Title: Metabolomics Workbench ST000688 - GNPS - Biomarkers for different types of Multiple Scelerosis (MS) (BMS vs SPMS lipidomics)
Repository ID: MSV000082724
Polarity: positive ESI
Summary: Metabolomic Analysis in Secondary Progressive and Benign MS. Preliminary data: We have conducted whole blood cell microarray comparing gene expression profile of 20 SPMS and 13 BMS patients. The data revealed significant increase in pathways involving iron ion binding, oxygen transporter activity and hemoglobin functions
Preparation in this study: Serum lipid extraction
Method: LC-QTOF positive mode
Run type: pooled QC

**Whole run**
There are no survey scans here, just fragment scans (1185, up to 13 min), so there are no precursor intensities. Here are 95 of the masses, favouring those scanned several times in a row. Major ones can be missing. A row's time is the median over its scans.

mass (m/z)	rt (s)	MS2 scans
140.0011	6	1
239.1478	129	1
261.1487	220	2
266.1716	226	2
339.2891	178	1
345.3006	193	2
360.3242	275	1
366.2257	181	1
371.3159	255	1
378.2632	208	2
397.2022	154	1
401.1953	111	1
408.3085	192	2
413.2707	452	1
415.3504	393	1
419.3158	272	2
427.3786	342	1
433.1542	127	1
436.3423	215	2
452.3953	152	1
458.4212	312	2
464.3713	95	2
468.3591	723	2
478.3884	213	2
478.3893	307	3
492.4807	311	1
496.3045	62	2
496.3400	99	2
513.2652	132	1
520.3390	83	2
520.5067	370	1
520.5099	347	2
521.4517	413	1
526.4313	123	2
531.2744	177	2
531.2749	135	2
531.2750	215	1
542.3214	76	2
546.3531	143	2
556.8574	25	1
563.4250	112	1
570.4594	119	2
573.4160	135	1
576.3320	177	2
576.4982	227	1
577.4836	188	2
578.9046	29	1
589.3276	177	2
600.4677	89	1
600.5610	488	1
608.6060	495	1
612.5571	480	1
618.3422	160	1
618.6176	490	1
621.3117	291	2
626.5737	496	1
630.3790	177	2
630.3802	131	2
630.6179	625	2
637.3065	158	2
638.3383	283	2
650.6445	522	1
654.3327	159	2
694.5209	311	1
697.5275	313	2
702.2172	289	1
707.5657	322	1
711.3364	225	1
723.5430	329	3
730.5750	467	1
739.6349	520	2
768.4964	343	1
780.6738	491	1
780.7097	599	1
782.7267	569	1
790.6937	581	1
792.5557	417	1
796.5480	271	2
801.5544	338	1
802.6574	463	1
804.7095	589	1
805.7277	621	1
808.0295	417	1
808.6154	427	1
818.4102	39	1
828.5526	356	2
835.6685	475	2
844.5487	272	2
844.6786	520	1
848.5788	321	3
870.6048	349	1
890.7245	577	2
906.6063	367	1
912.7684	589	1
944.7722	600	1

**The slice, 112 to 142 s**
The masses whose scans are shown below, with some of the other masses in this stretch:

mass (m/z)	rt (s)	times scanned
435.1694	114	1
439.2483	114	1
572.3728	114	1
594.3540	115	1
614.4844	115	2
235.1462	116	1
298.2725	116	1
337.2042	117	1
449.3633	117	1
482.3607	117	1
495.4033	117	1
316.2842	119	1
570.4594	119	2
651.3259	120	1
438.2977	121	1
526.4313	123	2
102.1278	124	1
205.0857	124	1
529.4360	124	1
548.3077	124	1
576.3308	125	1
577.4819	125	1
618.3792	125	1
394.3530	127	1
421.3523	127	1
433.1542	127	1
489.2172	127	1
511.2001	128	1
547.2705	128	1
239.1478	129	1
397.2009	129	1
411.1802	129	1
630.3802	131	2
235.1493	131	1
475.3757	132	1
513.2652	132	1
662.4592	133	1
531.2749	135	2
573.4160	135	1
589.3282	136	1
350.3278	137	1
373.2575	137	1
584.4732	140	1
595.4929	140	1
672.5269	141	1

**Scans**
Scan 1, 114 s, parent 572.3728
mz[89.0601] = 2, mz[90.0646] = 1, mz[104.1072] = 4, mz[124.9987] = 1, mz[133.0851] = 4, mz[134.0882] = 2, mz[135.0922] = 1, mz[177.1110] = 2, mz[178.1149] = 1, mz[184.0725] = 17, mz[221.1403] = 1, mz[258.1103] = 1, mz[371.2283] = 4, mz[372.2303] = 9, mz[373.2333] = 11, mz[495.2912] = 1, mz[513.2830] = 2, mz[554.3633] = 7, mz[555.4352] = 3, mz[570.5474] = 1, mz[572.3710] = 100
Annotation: Level 3: LPC 22:4 | C30H54NO7P | [M+H]+.
Peak formulas, by exact mass: 572.3710: C30H55NO7P+ (precursor); 554.3633: C30H53NO6P+ (loss of H2O); 373.2333: C16H38O7P+; 372.2303: C19H35NO4P+; 184.0725: C5H15NO4P+; 104.1072: C5H14NO+

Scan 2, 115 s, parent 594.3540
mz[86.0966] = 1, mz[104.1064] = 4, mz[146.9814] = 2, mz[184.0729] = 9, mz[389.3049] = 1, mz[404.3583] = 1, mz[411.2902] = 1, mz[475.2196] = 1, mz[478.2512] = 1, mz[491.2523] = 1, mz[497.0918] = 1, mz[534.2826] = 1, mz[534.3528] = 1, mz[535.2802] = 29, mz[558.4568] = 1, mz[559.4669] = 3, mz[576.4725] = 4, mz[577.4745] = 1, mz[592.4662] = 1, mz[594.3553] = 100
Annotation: Elutes with scan 1, and the two masses fit one molecule, C30H54NO7P, as [M+H]+ there and [M+Na]+ here. Probably LPC 22:4, C30H54NO7P, as [M+Na]+. (p = 0.78).
Peak formulas, by exact mass: 594.3553: C30H54NNaO7P+ (precursor); 535.2802: C27H45NaO7P+ (loss of C3H9N); 146.9814: C2H5NaO4P+; 104.1064: C5H14NO+

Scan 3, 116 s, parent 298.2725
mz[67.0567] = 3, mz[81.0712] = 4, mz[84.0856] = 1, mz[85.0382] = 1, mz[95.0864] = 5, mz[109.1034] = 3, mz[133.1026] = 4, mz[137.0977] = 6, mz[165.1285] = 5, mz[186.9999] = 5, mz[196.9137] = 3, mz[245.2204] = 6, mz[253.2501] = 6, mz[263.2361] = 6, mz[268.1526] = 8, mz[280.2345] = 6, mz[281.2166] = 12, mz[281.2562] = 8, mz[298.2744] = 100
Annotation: Best ion formula, uncertain: C18H36NO2+. A better scan would help confirm this.

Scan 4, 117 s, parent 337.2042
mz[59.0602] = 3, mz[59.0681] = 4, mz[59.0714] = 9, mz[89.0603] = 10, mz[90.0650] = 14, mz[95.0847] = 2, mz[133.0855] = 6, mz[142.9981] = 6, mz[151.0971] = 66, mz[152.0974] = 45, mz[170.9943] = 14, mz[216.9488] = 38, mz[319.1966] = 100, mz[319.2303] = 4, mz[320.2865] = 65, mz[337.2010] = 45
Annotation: By mass alone: 89.0603 C4H9O2+.

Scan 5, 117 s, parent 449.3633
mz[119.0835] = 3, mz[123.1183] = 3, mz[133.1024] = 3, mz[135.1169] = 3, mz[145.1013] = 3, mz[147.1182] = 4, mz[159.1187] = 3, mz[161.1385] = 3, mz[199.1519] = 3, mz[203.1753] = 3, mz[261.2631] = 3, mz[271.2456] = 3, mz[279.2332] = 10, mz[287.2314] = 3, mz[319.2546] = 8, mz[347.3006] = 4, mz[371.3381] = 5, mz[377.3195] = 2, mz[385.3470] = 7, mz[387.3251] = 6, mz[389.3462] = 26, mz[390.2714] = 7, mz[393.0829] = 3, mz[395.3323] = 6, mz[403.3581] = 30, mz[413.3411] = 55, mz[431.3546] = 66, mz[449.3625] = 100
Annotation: Ion formula C28H49O4+; adduct and structure open. A better scan would help confirm this.

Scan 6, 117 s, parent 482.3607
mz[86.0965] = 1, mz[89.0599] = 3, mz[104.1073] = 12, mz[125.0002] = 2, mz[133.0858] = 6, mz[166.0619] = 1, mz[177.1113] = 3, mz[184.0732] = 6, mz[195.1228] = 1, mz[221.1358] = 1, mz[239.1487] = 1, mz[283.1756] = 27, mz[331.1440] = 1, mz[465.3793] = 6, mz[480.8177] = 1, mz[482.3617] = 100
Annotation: Best ion formula, uncertain: C24H53NO6P+.

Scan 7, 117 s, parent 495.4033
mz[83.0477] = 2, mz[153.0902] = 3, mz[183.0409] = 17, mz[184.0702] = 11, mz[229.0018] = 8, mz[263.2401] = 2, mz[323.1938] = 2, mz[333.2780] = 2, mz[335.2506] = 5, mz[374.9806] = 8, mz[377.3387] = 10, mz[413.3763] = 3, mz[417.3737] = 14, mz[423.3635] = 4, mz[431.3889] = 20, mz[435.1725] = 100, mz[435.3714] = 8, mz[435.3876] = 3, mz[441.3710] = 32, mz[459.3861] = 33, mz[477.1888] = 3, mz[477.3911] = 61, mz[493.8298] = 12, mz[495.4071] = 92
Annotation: Best ion formula, uncertain: C30H55O5+. A better scan would help confirm this.

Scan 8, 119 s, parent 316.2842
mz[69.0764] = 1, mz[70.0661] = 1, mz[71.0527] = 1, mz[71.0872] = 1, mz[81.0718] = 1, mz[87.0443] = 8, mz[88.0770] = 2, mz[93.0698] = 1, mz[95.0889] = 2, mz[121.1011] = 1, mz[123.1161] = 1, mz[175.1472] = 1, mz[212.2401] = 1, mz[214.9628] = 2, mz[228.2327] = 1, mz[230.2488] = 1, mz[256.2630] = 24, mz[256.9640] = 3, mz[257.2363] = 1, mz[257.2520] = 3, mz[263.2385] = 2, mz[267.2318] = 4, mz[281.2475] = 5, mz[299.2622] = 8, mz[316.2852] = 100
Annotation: Losses from the precursor: H2O + NH3 to 281.2475, C2H4O2 to 256.2630. By mass alone: 87.0443 C4H7O2+.

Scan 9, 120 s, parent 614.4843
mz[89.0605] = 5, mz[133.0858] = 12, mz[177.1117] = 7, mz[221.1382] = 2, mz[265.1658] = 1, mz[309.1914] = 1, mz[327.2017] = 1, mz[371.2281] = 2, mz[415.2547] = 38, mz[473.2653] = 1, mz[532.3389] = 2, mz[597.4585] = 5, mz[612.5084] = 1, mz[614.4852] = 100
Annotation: Likely formula C31H64O10 ([M+NH4]+, ion C31H68NO10+). (p = 0.84).
Chance of each structure for C31H64O10 [M+NH4]+: CCCCCCCCCCCCCOCCOCCOCCOCCOCCOCCOCCOCCOCCO 5%; CCCCCCCC(CCCCC)OCCOCCOCCOCCOCCOCCOCCOCCOCCO 5%; CCCCCCCCCCCC(C)OCCOCCOCCOCCOCCOCCOCCOCCOCCO (in silico) 3%; something else 87%
Peak formulas, by exact mass: 614.4852: C31H68NO10+ (precursor); 597.4585: C31H65O10+ (loss of NH3); 415.2547: C18H39O10+; 371.2281: C16H35O9+; 221.1382: C10H21O5+; 177.1117: C8H17O4+; 133.0858: C6H13O3+; 89.0605: C4H9O2+

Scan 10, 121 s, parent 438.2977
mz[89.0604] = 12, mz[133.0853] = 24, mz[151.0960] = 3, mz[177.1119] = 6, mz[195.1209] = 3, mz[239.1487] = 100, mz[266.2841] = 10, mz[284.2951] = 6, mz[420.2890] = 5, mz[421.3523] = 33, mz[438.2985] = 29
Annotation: Best ion formula, uncertain: C21H45NO6P+.

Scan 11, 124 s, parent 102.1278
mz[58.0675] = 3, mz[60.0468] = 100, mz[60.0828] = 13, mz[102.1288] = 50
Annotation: Best ion formula, uncertain: C6H16N+. Much of the strong signal is not assigned to this ion.

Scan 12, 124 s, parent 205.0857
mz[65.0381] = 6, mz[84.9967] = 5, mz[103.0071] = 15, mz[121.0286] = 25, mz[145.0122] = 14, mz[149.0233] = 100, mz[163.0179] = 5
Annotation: [M+H-H2O]+ of C12H14O4; probably Monobutyl phthalate, CCCCOC(=O)c1ccccc1C(=O)O or a near isomer. (p = 0.83). Likely class: Benzene and substituted derivatives.
Chance of each structure for C12H14O4 [M+H-H2O]+: Monobutyl phthalate, CCCCOC(=O)c1ccccc1C(=O)O 39%; something else 61%
Peak formulas, by exact mass: 149.0233: C8H5O3+ (loss of C4H8); 121.0286: C7H5O2+ (loss of C5H8O); 65.0381: C5H5+

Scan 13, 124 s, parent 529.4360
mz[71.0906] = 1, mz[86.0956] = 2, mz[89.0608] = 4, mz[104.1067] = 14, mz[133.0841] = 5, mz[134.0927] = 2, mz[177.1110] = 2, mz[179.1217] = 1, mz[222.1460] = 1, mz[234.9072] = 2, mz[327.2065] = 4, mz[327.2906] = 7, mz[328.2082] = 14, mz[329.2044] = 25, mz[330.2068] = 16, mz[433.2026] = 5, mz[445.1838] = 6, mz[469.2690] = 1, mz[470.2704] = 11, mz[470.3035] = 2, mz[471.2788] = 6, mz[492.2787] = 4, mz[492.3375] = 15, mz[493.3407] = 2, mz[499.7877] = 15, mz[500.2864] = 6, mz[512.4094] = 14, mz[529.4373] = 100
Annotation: Losses from the precursor: NH3 to 512.4094. By mass alone: 104.1067 C5H14NO+, 86.0956 C5H12N+.

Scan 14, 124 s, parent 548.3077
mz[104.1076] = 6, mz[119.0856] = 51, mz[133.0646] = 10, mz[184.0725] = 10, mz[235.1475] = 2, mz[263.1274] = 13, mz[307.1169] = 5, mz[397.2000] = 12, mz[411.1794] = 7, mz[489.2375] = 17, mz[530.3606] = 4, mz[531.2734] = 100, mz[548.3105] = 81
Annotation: By mass alone: 119.0856 C9H11+, 104.1076 C5H14NO+.

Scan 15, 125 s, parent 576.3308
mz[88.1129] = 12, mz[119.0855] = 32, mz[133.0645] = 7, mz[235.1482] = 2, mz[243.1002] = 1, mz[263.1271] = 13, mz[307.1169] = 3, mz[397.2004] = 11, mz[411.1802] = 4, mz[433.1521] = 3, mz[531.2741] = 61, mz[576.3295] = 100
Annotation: Tentative formulas, best first: C35H46NO6+, score 0.09. Losses from the precursor: C2H7N to 531.2741. By mass alone: 119.0855 C9H11+, 88.1129 C5H14N+.

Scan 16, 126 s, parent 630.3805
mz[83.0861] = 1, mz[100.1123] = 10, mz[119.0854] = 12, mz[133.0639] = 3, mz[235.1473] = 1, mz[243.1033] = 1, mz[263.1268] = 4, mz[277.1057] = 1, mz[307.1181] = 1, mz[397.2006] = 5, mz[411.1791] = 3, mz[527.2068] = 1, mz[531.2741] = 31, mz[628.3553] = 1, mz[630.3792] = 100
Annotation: Tentative formulas, best first: C39H52NO6+, score 0.40. By mass alone: 119.0854 C9H11+, 100.1123 C6H14N+.

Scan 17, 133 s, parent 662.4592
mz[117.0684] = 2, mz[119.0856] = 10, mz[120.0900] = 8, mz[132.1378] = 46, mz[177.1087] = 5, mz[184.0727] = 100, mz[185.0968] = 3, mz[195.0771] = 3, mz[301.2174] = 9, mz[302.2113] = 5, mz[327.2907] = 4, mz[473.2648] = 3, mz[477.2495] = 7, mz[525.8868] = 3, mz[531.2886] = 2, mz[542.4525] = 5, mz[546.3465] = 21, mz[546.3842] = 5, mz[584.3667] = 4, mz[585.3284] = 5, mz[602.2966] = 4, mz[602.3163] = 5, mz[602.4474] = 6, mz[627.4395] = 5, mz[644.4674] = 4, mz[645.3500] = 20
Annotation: By mass alone: 132.1378 C7H18NO+, 119.0856 C9H11+.

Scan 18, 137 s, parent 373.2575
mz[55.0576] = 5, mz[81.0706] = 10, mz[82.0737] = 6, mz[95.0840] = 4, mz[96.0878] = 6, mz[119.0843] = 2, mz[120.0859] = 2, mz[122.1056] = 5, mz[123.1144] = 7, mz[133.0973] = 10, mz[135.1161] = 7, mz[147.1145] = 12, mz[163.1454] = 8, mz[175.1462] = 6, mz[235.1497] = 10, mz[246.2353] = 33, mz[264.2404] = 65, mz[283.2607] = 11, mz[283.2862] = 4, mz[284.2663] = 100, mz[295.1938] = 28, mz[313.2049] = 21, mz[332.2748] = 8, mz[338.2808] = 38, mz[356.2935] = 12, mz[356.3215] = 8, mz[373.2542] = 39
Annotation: By mass alone: 135.1161 C10H15+, 133.0973 C5H13N2O2+, 81.0706 C6H9+.

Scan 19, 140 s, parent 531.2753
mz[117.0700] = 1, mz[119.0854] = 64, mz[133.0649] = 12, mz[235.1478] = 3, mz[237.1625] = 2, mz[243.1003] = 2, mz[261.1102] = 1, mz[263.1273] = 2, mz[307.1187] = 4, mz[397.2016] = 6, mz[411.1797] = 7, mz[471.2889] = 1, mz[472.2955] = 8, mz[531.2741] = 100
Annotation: Best ion formula, uncertain: C33H39O6+. This ion alone may not settle the call. (p = 0.55).
Peak formulas, by exact mass: 531.2741: C33H39O6+ (precursor); 411.1797: C24H27O6+; 397.2016: C24H29O5+; 307.1187: C16H19O6+; 235.1478: C18H19+; 133.0649: C9H9O+; 119.0854: C9H11+

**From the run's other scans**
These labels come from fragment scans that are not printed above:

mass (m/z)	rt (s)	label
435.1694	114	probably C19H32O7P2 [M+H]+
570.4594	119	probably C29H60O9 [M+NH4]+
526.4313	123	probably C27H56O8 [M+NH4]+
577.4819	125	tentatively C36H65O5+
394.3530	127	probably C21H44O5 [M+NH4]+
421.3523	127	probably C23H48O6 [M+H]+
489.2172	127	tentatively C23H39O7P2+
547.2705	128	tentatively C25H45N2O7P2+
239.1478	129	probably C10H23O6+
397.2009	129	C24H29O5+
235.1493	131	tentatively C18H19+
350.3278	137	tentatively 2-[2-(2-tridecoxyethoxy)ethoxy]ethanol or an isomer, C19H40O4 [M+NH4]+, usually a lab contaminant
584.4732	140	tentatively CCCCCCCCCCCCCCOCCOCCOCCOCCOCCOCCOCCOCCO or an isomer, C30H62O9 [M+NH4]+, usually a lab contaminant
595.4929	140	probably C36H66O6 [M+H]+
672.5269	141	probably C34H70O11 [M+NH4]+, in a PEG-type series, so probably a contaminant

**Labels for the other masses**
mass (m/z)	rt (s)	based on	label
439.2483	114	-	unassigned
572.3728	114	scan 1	LPC 22:4, C30H54NO7P [M+H]+
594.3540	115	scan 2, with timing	probably [M+Na]+ of the molecule that gives 572.3728 (LPC 22:4)
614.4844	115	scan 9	probably C31H64O10 [M+NH4]+
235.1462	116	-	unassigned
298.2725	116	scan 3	tentatively C18H36NO2+
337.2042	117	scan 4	unassigned
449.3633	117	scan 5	probably C28H49O4+
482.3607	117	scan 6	tentatively C24H53NO6P+
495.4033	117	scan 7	tentatively C30H55O5+
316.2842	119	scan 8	unassigned
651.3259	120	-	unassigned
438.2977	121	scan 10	tentatively C21H45NO6P+
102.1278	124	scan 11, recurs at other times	tentatively C6H16N+ (the spectrum may be mixed) (perhaps background, or a peak's tail)
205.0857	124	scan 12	likely Monobutyl phthalate or an isomer, C12H14O4 [M+H-H2O]+, usually a lab contaminant
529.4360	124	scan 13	unassigned
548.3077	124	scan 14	unassigned
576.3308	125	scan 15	unassigned
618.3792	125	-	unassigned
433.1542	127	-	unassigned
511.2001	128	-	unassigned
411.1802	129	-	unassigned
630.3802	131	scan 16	unassigned
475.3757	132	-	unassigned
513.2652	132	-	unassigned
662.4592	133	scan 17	unassigned
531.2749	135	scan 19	tentatively C33H39O6+
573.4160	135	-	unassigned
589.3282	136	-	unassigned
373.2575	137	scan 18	unassigned

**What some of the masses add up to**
- At 114 s, 2 masses probably come from one molecule, LPC 22:4 (C30H54NO7P): 572.3728 [M+H]+ and 594.3540 [M+Na]+.